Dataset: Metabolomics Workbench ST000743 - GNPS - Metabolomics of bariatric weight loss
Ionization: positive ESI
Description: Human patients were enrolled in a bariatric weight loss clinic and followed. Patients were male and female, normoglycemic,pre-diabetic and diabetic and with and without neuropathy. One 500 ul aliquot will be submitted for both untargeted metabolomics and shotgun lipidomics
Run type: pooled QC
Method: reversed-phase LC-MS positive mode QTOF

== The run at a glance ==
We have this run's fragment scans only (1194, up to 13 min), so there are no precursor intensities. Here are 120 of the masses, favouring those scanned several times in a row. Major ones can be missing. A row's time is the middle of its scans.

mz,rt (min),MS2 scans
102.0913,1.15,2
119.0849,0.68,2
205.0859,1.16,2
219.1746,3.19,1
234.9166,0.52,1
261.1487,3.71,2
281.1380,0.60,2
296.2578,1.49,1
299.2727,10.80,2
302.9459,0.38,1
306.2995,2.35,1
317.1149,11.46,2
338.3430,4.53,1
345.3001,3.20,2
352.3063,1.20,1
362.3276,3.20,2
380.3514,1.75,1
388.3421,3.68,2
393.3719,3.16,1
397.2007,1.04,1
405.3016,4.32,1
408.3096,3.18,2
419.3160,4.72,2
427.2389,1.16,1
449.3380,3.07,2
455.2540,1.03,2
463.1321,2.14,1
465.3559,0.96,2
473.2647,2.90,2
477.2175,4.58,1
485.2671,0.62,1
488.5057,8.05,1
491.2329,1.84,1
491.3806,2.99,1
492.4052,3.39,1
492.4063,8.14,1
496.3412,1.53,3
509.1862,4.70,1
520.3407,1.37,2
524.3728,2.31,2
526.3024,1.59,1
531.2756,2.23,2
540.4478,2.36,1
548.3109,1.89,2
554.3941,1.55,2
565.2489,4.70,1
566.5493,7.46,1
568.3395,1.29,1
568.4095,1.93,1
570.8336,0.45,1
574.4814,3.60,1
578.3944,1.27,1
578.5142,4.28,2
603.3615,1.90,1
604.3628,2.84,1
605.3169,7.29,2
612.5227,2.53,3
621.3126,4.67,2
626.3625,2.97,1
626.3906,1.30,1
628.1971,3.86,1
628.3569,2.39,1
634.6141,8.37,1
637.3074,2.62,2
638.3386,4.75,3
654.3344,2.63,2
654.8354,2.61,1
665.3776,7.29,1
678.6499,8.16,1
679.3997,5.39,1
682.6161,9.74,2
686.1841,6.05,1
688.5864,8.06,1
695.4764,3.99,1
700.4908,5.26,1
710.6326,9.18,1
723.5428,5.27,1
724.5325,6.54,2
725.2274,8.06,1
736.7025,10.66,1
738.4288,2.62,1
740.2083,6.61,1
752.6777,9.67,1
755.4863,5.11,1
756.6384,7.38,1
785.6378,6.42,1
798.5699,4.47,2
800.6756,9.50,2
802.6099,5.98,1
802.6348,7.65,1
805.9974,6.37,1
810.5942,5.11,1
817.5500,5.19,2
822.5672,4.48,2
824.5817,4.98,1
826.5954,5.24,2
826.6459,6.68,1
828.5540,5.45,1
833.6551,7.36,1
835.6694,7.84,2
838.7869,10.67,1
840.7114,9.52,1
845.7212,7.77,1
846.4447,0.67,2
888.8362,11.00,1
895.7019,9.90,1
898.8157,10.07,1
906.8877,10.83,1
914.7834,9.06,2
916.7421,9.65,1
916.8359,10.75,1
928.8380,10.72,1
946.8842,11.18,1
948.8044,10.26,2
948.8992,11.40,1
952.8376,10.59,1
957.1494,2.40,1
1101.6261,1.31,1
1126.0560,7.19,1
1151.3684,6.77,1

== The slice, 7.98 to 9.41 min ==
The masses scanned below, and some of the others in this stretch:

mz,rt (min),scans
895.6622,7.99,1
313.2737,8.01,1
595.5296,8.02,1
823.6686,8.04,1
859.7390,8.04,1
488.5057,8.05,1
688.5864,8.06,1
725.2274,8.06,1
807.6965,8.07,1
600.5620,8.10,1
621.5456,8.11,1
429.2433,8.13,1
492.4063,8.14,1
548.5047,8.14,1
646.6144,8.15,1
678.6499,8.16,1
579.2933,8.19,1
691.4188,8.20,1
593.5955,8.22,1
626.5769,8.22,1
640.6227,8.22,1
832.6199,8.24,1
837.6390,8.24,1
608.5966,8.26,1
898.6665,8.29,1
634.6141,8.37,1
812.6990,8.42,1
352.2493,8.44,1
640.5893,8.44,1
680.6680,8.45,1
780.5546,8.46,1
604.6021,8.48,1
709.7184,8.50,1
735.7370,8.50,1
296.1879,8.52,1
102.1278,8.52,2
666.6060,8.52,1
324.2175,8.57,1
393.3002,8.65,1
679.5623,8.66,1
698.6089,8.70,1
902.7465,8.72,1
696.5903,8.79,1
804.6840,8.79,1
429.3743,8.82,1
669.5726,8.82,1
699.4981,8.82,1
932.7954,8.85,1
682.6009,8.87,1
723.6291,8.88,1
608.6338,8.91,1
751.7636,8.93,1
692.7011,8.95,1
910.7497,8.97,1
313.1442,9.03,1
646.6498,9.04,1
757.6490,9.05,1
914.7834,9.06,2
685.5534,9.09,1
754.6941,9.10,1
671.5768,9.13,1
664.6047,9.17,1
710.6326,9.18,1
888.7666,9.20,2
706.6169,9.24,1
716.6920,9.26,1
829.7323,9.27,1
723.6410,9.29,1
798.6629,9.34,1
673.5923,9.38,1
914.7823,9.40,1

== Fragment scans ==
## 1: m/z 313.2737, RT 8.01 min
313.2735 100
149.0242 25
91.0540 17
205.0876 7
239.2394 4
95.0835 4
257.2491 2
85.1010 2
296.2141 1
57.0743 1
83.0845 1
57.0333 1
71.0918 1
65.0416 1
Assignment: Fragments with one fitting formula: 91.0540 C7H7+, 85.1010 C6H13+. Possible markers: 91.0540 (benzyl or tropylium). Formula: undetermined. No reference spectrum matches.

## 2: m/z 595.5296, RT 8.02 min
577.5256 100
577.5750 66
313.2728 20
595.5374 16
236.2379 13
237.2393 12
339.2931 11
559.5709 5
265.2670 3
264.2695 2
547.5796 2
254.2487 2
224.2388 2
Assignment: Best ion formula, uncertain: C37H71O5+. A better scan would help confirm this.

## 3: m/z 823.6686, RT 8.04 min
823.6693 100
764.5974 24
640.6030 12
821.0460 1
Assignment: Composition C46H93N2NaO6P+; not identified further. A better scan would help confirm this.

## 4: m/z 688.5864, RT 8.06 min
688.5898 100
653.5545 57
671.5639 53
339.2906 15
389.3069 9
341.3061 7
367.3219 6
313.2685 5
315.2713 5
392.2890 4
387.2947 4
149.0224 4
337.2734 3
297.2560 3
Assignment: Level 3: DG 40:5 | C43H74O5 | [M+NH4]+.
Peak assignments:
149.0224 C8H5O3+
337.2734 C21H37O3+
339.2906 C21H39O3+
341.3061 C21H41O3+
367.3219 C23H43O3+
389.3069 C25H41O3+
671.5639 C43H75O5+ (NH3 lost)
688.5898 C43H78NO5+ (precursor)

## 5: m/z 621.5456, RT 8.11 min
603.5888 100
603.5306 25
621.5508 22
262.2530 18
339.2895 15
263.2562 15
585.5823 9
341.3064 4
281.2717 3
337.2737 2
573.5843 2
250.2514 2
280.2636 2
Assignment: Best ion formula, uncertain: C39H73O5+. Some main peaks are unassigned, so the spectrum may be mixed.

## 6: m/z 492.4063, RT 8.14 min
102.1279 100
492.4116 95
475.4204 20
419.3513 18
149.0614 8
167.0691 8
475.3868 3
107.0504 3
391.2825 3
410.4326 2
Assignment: Ranked ion formulas (unconfirmed): C30H54NO4+, score 0.66. Top candidate: [M+H]+ of C30H53NO4. Under C30H54NO4+: assigned product ions: 419.3513 C27H47O3+, 102.1279 C6H16N+. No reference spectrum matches.

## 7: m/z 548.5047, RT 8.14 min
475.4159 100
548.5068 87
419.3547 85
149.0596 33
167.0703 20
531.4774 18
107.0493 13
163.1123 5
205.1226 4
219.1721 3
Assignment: [M+NH4]+ of C35H62O3; probably Irganox 1076, CCCCCCCCCCCCCCCCCCOC(=O)CCc1cc(C(C)(C)C)c(O)c(C(C)(C)C)c1 or a near isomer. Estimated probability 0.77. Class: Fatty Acyls.
Peak assignments:
107.0493 C7H7O+
149.0596 C9H9O2+
163.1123 C11H15O+
167.0703 C9H11O3+
475.4159 C31H55O3+ (C4H11N lost)
531.4774 C35H63O3+ (NH3 lost)
548.5068 C35H66NO3+ (precursor)

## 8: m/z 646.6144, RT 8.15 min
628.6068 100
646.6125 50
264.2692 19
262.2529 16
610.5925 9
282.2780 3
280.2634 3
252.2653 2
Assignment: Composition C42H80NO3+; not identified further.

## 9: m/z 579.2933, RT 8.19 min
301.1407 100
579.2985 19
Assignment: Best ion formula, uncertain: C32H44NaO8+. A better scan would help confirm this. Estimated probability 0.80.
Peak assignments:
301.1407 C16H22NaO4+
579.2985 C32H44NaO8+ (precursor)

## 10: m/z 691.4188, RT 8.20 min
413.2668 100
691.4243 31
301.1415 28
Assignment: Best ion formula, uncertain: C40H60NaO8+. Estimated probability 0.79.
Peak assignments:
301.1415 C16H22NaO4+
691.4243 C40H60NaO8+ (precursor)

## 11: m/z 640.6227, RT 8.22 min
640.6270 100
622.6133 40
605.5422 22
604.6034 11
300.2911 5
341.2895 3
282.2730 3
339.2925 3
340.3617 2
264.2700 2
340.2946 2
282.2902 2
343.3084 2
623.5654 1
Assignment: Tentatively the lipid Cer 40:0;O3 (C40H81NO4, [M+H]+). Estimated probability 0.66.
Peak assignments:
264.2700 C18H34N+
300.2911 C18H38NO2+
604.6034 C40H78NO2+ (2 H2O lost)
622.6133 C40H80NO3+ (H2O lost)
640.6270 C40H82NO4+ (precursor)

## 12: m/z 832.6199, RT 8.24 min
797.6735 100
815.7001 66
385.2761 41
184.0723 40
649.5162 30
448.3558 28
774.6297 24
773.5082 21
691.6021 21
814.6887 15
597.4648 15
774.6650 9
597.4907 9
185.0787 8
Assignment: Composition C49H87NO7P+; not identified further.

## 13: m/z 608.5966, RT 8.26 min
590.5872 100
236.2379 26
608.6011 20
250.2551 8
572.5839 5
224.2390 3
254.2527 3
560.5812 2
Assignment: Tentatively the lipid Cer 39:1;O2 (C39H77NO3, [M+H]+). Estimated probability 0.62.
Peak assignments:
236.2379 C16H30N+
590.5872 C39H76NO2+ (H2O lost)
608.6011 C39H78NO3+ (precursor)

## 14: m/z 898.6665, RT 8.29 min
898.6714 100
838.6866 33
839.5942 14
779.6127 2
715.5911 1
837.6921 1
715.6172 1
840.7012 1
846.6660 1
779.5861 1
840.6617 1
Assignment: Best ion formula, uncertain: C52H94NNaO7P+.

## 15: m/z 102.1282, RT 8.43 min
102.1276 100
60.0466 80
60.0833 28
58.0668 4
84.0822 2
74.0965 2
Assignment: Best ion formula, uncertain: C6H16N+.

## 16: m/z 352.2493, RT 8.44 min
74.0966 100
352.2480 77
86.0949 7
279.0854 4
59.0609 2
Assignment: Best ion formula, uncertain: C20H34NO4+. Estimated probability 0.75.
Peak assignments:
74.0966 C4H12N+
352.2480 C20H34NO4+ (precursor)

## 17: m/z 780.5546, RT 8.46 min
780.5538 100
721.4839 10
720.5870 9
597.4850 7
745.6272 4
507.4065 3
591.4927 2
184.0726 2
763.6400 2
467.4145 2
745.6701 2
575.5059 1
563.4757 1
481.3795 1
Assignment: Probably PC 36:5, C44H78NO8P, as [M+H]+. Estimated probability 0.76.
Peak assignments:
184.0726 C5H15NO4P+
467.4145 C32H53NO+•
481.3795 C29H54O3P+
507.4065 C31H55O5+
591.4927 C37H68O3P+ (C7H11NO5 lost)
721.4839 C41H70O8P+ (C3H9N lost)
780.5538 C44H79NO8P+ (precursor)

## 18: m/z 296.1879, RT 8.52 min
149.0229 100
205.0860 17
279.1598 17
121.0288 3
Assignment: [M+NH4]+ of C16H22O4; probably Dibutyl phthalate, CCCCOC(=O)c1ccccc1C(=O)OCCCC or a near isomer. Estimated probability 0.90. Class: Benzene and substituted derivatives.
Chance of each structure for C16H22O4 [M+NH4]+:
Dibutyl phthalate, CCCCOC(=O)c1ccccc1C(=O)OCCCC 0.45
Diisobutyl phthalate, CC(C)COC(=O)c1ccccc1C(=O)OCC(C)C 0.03
none of these 0.52
Peak assignments:
149.0229 C8H5O3+
279.1598 C16H23O4+ (NH3 lost)

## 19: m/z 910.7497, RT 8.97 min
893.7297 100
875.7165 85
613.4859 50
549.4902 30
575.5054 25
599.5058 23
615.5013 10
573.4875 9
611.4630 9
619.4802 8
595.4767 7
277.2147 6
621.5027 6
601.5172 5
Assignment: Composition C57H100NO7+; not identified further. Estimated probability 0.95. Class: Glycerolipids.
Peak assignments:
573.4875 C37H65O4+
575.5054 C37H67O4+
599.5058 C39H67O4+
601.5172 C39H69O4+
613.4859 C39H65O5+
615.5013 C39H67O5+
875.7165 C57H95O6+ (H2O + NH3 lost)

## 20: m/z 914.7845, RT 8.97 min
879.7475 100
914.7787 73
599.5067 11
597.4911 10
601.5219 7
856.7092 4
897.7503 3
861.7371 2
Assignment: Best ion formula, uncertain: C57H104NO7+.
Peak assignments:
597.4911 C39H65O4+
599.5067 C39H67O4+
601.5219 C39H69O4+
879.7475 C57H99O6+ (H2O + NH3 lost)
914.7787 C57H104NO7+ (precursor)

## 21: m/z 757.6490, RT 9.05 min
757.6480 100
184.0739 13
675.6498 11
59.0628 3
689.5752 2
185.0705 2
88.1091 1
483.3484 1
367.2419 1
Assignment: Ranked ion formulas (unconfirmed): C47H85N2O5+, score 0.09. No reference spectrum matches.

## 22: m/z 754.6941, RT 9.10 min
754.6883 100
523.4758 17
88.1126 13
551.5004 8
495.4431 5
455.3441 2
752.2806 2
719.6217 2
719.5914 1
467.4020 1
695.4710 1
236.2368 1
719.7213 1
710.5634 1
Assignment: Composition C46H92NO6+; not identified further. A better scan would help confirm this.

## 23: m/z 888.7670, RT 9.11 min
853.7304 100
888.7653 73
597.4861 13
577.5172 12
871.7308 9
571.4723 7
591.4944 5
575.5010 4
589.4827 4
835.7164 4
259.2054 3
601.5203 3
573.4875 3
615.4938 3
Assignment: Ion C55H102NO7+, likely [M+NH4]+ of C55H98O7; structure open. Estimated probability 0.95. Class: Glycerolipids.
Peak assignments:
571.4723 C37H63O4+
575.5010 C37H67O4+
577.5172 C37H69O4+
853.7304 C55H97O6+ (H2O + NH3 lost)
888.7653 C55H102NO7+ (precursor)

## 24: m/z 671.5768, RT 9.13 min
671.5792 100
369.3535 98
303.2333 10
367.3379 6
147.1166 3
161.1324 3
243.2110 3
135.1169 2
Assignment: Probably CE 20:5, C47H74O2, as [M+H]+. Estimated probability 0.75.
Peak assignments:
303.2333 C20H31O2+
367.3379 C27H43+
369.3535 C27H45+
671.5792 C47H75O2+ (precursor)

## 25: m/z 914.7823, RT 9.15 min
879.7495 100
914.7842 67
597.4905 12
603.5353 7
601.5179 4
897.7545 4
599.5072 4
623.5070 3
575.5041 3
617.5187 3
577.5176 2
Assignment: Composition C57H104NO7+; not identified further.

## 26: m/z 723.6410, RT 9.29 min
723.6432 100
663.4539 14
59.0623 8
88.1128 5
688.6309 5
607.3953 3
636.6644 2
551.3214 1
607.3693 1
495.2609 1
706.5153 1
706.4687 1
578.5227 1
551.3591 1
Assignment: Best ion formula, uncertain: C47H83N2O3+. This ion alone may not settle the call.

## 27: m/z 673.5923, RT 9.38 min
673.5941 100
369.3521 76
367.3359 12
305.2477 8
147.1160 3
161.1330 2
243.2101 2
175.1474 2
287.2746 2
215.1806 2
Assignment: Ranked ion formulas (unconfirmed): C47H77O2+, score 0.81; C42H77N2O4+, score 0.10. Top candidate: [M+H]+ of C47H76O2. Under C47H77O2+: peaks explained: 369.3521 C27H45+, 367.3359 C27H43+, 305.2477 C20H33O2+. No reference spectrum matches.

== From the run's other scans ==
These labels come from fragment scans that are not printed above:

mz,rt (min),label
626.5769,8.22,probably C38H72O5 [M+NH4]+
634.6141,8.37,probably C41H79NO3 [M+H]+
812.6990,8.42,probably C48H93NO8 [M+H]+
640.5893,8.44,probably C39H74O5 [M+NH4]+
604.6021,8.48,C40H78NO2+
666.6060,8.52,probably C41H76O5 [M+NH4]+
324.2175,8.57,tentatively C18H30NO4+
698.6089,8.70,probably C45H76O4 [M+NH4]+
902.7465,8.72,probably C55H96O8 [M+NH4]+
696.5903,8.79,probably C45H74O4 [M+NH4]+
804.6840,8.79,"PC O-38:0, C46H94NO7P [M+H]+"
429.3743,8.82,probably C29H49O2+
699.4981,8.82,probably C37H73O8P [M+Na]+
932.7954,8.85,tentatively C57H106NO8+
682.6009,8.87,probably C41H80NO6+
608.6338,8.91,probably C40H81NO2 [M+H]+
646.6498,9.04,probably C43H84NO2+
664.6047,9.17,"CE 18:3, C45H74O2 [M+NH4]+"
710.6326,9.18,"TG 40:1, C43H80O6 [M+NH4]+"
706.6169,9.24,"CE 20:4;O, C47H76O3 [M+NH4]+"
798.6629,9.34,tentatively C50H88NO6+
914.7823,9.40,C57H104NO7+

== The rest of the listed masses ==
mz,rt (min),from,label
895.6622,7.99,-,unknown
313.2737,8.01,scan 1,unknown
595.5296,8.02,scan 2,tentatively C37H71O5+
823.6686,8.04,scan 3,probably C46H93N2NaO6P+
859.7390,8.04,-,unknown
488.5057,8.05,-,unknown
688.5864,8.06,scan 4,"DG 40:5, C43H74O5 [M+NH4]+"
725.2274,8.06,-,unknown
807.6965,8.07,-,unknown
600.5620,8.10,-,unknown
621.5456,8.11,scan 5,tentatively C39H73O5+ (the spectrum may be mixed)
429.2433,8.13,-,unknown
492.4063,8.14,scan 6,unknown
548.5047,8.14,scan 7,"likely Irganox 1076 or an isomer, C35H62O3 [M+NH4]+, usually a lab contaminant"
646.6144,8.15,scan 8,probably C42H80NO3+
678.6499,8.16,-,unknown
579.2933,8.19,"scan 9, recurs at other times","tentatively C32H44NaO8+ (perhaps background, or a peak's tail)"
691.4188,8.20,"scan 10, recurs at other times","tentatively C40H60NaO8+ (perhaps background, or a peak's tail)"
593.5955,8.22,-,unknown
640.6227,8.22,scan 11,"tentatively Cer 40:0;O3, C40H81NO4 [M+H]+"
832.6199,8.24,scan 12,probably C49H87NO7P+
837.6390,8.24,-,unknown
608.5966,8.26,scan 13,"tentatively Cer 39:1;O2, C39H77NO3 [M+H]+"
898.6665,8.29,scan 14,tentatively C52H94NNaO7P+
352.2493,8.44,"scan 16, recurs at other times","tentatively C20H34NO4+ (perhaps background, or a peak's tail)"
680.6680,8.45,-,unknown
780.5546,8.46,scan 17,"likely PC 36:5, C44H78NO8P [M+H]+"
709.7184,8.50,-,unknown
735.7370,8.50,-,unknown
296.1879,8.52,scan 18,"likely Dibutyl phthalate or an isomer, C16H22O4 [M+NH4]+, usually a lab contaminant"
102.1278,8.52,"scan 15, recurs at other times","tentatively C6H16N+ (perhaps background, or a peak's tail)"
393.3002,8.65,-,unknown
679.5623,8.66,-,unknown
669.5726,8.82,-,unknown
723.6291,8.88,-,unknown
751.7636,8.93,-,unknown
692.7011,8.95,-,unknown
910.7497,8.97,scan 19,C57H100NO7+
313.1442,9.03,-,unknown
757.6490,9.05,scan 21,unknown
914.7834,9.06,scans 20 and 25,tentatively C57H104NO7+
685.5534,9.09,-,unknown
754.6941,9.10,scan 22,probably C46H92NO6+
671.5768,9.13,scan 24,"likely CE 20:5, C47H74O2 [M+H]+"
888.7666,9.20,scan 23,probably C55H98O7 [M+NH4]+
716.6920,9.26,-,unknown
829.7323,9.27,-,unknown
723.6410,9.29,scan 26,tentatively C47H83N2O3+
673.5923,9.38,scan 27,unknown